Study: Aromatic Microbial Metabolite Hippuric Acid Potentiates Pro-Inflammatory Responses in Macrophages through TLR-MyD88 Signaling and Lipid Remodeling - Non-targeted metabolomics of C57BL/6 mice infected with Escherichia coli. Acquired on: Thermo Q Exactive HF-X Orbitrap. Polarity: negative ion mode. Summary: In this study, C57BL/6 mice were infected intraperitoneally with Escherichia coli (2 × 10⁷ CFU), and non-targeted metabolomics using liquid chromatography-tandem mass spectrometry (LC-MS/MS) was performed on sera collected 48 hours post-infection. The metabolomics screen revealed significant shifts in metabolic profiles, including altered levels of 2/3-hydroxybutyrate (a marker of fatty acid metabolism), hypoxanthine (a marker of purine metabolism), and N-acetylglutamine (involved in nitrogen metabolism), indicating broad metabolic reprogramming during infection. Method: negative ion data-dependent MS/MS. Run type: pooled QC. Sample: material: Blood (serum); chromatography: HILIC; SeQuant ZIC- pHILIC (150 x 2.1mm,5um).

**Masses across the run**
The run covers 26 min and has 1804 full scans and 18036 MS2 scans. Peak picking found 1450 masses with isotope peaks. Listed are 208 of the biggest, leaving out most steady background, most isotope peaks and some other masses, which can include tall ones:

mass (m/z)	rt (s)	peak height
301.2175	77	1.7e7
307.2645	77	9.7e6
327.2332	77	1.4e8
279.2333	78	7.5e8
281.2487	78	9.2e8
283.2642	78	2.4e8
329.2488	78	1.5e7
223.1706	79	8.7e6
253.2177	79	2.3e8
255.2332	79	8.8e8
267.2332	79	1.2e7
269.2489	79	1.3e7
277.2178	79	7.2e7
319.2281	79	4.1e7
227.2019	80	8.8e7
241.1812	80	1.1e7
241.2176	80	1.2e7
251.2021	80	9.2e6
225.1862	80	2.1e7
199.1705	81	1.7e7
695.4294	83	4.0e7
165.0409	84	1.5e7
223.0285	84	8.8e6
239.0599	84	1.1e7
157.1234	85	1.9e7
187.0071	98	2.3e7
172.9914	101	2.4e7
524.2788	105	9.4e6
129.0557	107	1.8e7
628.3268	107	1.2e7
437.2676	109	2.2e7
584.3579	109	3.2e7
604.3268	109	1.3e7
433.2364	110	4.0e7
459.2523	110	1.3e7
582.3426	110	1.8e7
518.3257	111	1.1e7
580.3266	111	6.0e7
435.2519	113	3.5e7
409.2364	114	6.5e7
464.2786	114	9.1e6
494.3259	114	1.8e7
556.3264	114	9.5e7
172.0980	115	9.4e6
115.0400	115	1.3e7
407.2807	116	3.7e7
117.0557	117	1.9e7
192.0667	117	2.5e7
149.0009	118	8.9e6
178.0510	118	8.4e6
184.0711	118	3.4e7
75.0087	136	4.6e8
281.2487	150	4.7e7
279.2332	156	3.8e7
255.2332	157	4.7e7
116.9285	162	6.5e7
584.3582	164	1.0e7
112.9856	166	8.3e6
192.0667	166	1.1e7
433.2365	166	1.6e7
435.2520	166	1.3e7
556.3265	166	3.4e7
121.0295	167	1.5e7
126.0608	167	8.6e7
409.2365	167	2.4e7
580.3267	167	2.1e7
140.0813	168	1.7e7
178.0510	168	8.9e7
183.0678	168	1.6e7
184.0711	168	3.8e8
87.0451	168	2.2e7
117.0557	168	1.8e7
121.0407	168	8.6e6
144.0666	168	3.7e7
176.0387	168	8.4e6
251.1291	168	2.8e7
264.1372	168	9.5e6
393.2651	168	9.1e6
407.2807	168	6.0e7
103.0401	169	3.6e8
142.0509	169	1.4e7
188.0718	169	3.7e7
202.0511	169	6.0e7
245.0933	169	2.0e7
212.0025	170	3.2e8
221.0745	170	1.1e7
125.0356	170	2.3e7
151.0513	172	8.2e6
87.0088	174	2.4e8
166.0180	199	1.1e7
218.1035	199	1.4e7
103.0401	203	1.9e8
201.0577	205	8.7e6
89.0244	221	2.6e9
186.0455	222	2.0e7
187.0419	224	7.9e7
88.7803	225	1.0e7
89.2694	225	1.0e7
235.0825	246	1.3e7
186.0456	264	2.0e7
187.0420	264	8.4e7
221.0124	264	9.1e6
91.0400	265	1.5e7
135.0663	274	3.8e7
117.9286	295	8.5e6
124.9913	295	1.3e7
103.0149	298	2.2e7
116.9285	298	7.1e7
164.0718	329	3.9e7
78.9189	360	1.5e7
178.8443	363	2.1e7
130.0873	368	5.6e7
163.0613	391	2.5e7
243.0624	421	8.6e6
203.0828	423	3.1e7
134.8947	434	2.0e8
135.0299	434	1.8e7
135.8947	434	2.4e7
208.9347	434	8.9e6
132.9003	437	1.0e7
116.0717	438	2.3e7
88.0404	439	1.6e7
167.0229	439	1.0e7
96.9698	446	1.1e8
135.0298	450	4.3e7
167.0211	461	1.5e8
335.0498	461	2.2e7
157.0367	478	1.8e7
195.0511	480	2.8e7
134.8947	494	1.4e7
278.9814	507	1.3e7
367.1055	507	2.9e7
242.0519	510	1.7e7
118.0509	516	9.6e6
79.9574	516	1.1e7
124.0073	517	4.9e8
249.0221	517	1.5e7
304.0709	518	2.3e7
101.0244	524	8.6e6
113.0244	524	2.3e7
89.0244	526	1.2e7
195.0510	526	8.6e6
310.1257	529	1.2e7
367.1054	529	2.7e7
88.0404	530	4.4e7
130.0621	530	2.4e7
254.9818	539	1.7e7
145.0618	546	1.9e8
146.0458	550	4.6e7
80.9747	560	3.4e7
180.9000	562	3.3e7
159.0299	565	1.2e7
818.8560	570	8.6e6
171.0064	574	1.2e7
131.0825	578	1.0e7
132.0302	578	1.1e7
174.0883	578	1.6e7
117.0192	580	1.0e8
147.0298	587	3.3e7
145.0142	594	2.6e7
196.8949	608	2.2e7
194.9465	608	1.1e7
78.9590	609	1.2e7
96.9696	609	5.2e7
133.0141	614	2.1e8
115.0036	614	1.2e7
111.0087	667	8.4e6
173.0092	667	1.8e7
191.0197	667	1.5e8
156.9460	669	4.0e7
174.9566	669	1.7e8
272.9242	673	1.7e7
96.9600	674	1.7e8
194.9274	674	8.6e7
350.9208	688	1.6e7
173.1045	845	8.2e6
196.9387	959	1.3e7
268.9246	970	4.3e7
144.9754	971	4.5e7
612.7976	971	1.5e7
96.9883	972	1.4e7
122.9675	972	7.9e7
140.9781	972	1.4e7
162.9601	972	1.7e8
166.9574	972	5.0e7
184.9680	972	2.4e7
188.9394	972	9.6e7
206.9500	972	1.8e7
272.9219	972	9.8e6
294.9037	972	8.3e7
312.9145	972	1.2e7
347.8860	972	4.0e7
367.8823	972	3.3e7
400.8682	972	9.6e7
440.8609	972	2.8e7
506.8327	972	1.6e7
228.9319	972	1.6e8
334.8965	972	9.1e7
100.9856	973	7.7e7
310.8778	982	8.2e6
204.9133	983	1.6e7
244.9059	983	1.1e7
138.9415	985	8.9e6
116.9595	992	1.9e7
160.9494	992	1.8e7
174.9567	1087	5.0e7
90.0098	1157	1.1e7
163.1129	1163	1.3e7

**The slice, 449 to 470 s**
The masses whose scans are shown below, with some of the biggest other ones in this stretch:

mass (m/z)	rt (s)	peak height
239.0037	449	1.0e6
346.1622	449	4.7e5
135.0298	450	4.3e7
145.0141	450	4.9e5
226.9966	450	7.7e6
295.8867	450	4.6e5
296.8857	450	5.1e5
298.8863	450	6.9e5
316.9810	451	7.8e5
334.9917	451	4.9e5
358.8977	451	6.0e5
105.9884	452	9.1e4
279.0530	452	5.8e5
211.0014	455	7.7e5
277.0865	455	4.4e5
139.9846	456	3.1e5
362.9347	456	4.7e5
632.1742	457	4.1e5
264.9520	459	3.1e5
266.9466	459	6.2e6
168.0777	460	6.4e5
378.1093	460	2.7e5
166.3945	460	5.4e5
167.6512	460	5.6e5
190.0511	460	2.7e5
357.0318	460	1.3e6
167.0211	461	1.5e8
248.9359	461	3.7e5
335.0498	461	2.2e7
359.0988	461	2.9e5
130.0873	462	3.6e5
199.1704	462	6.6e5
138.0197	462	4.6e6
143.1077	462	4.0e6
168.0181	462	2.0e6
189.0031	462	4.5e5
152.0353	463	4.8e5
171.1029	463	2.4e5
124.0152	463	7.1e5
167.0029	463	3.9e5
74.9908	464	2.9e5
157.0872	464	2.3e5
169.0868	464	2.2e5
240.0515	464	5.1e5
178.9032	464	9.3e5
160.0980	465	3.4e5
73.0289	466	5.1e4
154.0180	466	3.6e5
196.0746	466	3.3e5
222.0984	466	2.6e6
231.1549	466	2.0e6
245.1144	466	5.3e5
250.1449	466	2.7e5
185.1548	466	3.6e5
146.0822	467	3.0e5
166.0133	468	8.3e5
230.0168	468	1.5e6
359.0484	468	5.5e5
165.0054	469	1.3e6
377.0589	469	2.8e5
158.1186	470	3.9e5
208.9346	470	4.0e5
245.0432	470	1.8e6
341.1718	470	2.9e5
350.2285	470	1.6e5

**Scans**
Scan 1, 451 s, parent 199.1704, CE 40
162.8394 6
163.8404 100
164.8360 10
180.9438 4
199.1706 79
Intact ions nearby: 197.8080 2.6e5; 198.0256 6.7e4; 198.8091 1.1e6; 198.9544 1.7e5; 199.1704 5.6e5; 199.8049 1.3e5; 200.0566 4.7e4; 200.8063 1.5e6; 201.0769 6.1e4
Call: Ion formula probably C12H23O2-. The spectrum may be mixed.

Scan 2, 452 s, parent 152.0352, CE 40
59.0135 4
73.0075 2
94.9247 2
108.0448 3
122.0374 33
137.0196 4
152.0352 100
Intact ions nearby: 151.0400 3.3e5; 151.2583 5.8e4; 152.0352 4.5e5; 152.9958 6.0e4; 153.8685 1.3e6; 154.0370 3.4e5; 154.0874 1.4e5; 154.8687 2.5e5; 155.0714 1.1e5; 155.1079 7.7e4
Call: Fragments: 108.0448 C6H6NO-, 59.0135 C2H3O2-. Ion C7H6NO3-, likely [M-H]- of C7H7NO3; structure open.

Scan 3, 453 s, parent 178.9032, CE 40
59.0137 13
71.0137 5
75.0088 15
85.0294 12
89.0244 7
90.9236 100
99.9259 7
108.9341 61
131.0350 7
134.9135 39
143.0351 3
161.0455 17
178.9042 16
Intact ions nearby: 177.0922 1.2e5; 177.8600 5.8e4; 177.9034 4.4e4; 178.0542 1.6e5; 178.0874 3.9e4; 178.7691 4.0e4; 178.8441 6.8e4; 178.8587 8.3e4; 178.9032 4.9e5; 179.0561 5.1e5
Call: Reads as inorganic or metal-containing ion. Confidence 0.80. The spectrum may be mixed.

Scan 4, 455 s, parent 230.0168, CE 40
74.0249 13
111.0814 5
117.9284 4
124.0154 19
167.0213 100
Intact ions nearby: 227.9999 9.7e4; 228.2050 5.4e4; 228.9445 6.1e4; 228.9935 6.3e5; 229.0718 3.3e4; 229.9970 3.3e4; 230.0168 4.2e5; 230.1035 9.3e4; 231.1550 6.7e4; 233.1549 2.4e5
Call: No annotation.

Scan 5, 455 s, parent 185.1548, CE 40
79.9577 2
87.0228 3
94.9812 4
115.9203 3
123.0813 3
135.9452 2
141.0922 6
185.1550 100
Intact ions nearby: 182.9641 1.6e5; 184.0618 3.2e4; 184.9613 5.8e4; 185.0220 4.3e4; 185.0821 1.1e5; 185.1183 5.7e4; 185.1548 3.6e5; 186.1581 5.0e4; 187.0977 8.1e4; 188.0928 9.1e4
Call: Fragment formulas: 141.0922 C8H13O2-, 123.0813 C8H11O-. Composition C11H21O2-; not identified further.

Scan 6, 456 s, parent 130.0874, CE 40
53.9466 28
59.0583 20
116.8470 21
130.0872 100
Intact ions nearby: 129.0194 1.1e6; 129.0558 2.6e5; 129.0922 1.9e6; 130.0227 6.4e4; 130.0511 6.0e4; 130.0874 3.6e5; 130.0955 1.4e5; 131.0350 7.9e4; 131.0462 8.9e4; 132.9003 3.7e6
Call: Composition C6H12NO2-; not identified further.

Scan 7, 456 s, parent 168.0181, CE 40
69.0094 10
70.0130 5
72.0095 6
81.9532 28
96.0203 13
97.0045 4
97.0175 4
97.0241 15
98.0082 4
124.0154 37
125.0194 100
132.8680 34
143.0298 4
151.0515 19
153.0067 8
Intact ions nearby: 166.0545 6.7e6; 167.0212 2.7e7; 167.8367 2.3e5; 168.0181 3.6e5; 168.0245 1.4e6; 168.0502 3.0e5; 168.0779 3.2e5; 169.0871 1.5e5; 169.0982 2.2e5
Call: Not annotated. The spectrum may be mixed.

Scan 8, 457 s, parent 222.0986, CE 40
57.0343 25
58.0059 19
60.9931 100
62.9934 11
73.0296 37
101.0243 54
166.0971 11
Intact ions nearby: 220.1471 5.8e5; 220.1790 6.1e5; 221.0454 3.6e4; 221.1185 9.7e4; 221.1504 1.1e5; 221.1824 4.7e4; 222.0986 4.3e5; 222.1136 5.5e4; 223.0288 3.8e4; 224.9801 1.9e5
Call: Tentative formulas, best first: C8H16NO6- 0.87. Top candidate: [M-H]- of C8H17NO6.

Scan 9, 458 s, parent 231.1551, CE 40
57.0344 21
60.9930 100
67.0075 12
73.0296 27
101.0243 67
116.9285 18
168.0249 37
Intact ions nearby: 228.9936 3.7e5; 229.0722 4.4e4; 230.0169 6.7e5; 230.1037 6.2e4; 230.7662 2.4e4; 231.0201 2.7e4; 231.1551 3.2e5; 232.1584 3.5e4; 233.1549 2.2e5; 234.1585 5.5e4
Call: Unknown.

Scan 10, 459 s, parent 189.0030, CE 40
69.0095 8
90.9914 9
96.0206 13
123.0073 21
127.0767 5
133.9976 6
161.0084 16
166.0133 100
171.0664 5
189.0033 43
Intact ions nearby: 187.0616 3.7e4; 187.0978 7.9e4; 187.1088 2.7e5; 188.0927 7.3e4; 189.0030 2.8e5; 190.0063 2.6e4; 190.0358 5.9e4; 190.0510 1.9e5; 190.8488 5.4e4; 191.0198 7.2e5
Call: Composition C5H2N4NaO3-; not identified further. Confidence 0.98. Class: Imidazopyrimidines. This ion alone may not settle the call.

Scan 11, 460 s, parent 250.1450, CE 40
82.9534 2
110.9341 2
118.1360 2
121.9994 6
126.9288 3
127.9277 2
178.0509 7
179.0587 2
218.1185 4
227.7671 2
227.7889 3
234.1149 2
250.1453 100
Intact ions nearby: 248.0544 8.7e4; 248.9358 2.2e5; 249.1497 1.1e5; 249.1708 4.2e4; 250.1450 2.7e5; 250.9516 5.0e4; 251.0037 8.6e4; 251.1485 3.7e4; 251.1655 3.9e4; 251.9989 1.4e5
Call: Precursor loses CH4O to 218.1185. Assigned product ions: 218.1185 C13H16NO2-, 178.0509 C9H8NO3-. Ion formula probably C14H20NO3-.

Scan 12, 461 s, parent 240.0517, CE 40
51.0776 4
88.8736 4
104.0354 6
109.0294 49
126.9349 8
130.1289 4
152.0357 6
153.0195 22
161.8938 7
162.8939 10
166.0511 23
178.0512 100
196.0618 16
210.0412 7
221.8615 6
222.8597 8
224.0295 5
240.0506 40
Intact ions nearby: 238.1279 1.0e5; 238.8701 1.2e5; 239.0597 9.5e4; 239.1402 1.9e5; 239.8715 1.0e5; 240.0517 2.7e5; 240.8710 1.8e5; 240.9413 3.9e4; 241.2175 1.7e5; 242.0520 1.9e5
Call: Assigned ions: 178.0512 C9H8NO3-, 166.0511 C8H8NO3-, 153.0195 C7H5O4-, 109.0294 C6H5O2-. Composition C10H10NO6-; not identified further. Confidence 1.00.

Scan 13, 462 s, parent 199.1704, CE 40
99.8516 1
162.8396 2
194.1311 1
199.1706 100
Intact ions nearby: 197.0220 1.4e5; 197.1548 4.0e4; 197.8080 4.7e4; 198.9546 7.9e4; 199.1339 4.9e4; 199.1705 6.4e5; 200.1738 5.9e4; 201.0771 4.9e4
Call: Ion formula probably C12H23O2-.

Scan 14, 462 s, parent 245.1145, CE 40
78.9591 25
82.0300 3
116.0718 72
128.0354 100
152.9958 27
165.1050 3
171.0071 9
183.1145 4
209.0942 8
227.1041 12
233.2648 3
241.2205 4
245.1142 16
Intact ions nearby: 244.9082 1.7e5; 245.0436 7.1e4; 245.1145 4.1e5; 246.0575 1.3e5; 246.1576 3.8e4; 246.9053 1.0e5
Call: Peaks explained: 128.0354 C5H6NO3-, 116.0718 C5H10NO2-. Composition C10H17N2O5-; not identified further. Confidence 1.00. Class: Carboxylic acids and derivatives.

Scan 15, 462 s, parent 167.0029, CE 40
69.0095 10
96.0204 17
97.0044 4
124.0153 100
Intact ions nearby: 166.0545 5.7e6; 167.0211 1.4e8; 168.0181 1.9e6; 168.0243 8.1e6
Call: Unassigned. The spectrum may be mixed.

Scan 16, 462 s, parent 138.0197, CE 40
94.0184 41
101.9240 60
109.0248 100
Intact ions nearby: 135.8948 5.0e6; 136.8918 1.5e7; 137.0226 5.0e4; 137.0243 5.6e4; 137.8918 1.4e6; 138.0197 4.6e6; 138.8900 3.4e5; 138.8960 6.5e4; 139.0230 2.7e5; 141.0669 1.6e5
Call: Composition C6H4NO3-; not identified further. Much of the strong signal is not assigned to this ion.

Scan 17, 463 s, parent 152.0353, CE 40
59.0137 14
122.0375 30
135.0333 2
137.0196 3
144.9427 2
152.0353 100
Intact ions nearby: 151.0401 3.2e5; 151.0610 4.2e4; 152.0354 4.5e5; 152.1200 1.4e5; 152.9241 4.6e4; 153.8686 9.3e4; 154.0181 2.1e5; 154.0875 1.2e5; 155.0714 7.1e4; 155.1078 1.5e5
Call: Ion C7H6NO3-, likely [M-H]- of C7H7NO3; structure open.

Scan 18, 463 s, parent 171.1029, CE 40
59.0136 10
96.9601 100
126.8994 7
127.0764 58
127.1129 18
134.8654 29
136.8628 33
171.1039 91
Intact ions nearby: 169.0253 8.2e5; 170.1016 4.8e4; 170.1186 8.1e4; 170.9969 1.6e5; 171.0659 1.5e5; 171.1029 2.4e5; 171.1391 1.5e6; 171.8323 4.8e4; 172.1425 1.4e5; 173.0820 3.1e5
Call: Assigned ions: 127.1129 C8H15O-, 127.0764 C7H11O2-, 59.0136 C2H3O2-. Ion formula probably C9H15O3-. The spectrum may be mixed.

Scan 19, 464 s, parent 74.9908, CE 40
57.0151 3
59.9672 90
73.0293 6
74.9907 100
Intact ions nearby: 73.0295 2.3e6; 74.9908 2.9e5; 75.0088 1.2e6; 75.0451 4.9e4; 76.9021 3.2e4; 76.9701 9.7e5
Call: Reads as inorganic or metal-containing ion. Confidence 0.65. The spectrum may be mixed.

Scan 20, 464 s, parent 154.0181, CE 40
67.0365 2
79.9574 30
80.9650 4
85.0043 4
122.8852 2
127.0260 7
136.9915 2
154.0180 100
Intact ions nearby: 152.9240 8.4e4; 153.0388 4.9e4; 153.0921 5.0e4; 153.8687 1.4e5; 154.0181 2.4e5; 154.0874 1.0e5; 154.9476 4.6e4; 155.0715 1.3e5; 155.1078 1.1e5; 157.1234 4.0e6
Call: Fragments: 136.9915 C3H5O4S-, 80.9650 HO3S-. Ion C3H8NO4S-, likely [M-H]- of C3H9NO4S; structure open. Confidence 0.96.
Candidates for C3H9NO4S [M-H]-, with the chance of each:
- 2-hydroxyethyl(methyl)sulfamic acid, CN(CCO)S(=O)(=O)O (0.06)
- 2-[hydroxy(methyl)amino]ethanesulfonic acid, CN(O)CCS(=O)(=O)O (0.04)
- 3-amino-2-hydroxypropane-1-sulfonic acid, NCC(O)CS(=O)(=O)O (0.03)
- other (0.87)

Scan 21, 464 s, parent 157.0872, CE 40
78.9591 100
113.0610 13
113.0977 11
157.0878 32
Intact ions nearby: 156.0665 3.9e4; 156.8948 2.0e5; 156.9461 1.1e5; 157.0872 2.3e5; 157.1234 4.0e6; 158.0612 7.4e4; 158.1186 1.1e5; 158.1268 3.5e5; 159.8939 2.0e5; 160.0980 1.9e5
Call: Assigned ions: 113.0977 C7H13O-, 113.0610 C6H9O2-. Ion formula probably C8H13O3-. The spectrum may be mixed.

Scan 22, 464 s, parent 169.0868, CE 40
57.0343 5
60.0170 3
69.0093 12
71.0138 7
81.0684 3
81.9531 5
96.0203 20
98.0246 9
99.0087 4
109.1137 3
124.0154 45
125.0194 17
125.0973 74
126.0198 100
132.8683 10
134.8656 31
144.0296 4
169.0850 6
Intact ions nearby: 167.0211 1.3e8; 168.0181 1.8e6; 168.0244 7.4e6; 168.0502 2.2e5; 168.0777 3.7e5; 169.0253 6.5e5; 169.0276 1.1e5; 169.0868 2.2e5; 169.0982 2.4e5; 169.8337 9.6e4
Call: Precursor loses CO2 to 125.0973. The spectrum may be mixed.

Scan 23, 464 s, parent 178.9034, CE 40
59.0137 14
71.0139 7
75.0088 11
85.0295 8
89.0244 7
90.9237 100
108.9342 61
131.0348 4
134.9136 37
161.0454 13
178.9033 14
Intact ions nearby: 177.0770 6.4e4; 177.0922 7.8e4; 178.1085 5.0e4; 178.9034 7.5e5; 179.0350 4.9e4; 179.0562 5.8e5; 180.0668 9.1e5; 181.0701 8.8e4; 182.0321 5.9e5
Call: Reads as inorganic or metal-containing ion. Confidence 0.80.

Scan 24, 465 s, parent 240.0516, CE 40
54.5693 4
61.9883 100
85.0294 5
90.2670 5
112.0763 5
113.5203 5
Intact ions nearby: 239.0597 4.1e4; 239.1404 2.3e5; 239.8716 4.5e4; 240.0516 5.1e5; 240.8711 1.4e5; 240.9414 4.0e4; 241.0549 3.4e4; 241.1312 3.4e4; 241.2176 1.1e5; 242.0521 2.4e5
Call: Composition C10H10NO6-; not identified further. Confidence 0.95.

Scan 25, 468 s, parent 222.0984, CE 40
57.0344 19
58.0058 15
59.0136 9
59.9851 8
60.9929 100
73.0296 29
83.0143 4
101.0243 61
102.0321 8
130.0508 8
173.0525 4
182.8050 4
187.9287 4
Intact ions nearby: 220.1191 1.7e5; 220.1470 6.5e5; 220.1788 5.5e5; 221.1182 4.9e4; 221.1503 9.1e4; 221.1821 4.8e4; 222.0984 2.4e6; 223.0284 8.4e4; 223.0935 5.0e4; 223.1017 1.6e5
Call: Assigned product ions: 101.0243 C4H5O3-, 73.0296 C3H5O2-, 60.9929 CHO3-. Formula C8H17NO6 ([M-H]-), rings plus double bonds: 1. No structure assigned.

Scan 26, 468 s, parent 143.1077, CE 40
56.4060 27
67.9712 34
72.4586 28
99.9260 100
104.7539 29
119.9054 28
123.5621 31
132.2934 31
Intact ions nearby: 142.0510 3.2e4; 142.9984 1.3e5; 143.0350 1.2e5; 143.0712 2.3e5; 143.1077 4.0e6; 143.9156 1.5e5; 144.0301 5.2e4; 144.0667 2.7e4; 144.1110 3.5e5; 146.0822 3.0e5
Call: Ion formula probably C8H15O2-. Much of the strong signal is not assigned to this ion.

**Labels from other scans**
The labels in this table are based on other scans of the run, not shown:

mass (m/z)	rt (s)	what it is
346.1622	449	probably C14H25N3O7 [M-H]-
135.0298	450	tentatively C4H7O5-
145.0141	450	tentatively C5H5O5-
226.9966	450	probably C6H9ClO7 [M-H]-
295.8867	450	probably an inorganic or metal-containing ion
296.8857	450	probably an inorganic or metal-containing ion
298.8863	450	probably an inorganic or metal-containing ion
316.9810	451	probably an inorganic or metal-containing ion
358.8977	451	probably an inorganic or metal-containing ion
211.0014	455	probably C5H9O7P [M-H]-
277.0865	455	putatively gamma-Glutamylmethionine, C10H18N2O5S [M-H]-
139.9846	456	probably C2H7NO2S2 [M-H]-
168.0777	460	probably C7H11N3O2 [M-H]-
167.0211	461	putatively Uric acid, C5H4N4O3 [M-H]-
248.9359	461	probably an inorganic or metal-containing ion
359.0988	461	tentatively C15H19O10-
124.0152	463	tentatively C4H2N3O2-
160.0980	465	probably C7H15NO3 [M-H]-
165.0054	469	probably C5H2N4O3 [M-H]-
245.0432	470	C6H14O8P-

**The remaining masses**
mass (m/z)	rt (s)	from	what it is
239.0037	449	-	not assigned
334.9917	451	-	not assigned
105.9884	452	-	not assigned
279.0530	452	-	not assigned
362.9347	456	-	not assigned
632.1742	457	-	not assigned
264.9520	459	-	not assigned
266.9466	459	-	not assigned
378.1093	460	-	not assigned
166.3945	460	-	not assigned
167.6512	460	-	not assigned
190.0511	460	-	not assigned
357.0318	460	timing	probably [2M+Na-2H]- of the molecule that gives 167.0211 (putatively Uric acid)
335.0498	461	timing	probably [2M-H]- of the molecule that gives 167.0211 (putatively Uric acid)
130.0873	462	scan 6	probably C6H12NO2-
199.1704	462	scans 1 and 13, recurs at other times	tentatively C12H23O2- (the spectrum may be mixed) (perhaps background, or a peak's tail)
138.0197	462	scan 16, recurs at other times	probably C6H4NO3- (the spectrum may be mixed) (perhaps background, or a peak's tail)
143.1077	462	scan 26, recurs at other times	tentatively C8H15O2- (the spectrum may be mixed) (perhaps background, or a peak's tail)
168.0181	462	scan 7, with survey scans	probably an isotope peak of 167.0211
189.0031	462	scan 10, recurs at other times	probably C5H2N4NaO3- (perhaps background, or a peak's tail)
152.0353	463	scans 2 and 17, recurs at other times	probably C7H7NO3 [M-H]- (perhaps background, or a peak's tail)
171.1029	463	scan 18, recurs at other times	tentatively C9H15O3- (the spectrum may be mixed) (perhaps background, or a peak's tail)
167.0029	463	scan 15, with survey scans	probably an isotope peak of 165.0054
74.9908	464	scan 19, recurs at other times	probably an inorganic or metal-containing ion (perhaps background, or a peak's tail)
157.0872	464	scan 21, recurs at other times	tentatively C8H13O3- (the spectrum may be mixed) (perhaps background, or a peak's tail)
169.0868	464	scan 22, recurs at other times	not assigned (perhaps background, or a peak's tail)
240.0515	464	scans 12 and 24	C10H10NO6-
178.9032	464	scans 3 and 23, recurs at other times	probably an inorganic or metal-containing ion (perhaps background, or a peak's tail)
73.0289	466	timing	probably an in-source fragment of the molecule that gives 222.0984 (C8H17NO6)
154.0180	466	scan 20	probably C3H9NO4S [M-H]-
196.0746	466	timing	probably [M+Cl]- of the molecule that gives 160.0980 (C7H15NO3)
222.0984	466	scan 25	probably C8H17NO6 [M-H]-
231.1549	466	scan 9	not assigned
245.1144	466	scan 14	C10H17N2O5-
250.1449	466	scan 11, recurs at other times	tentatively C14H20NO3- (perhaps background, or a peak's tail)
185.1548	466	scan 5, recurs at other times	probably C11H21O2- (perhaps background, or a peak's tail)
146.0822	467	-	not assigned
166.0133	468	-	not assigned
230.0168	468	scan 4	not assigned
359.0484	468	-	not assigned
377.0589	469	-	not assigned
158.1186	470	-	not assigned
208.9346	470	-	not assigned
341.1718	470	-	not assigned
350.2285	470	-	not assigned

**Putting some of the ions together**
- At 461 s, 3 masses probably come from one molecule, putatively Uric acid (C5H4N4O3): 167.0211 [M-H]-, 335.0498 [2M-H]- and 357.0318 [2M+Na-2H]-.
- At 465 s, 2 masses probably come from one molecule, C7H15NO3: 160.0980 [M-H]- and 196.0746 [M+Cl]-.
- At 466 s, 2 masses probably come from one molecule, C8H17NO6: 222.0984 [M-H]- and 73.0289 fragment.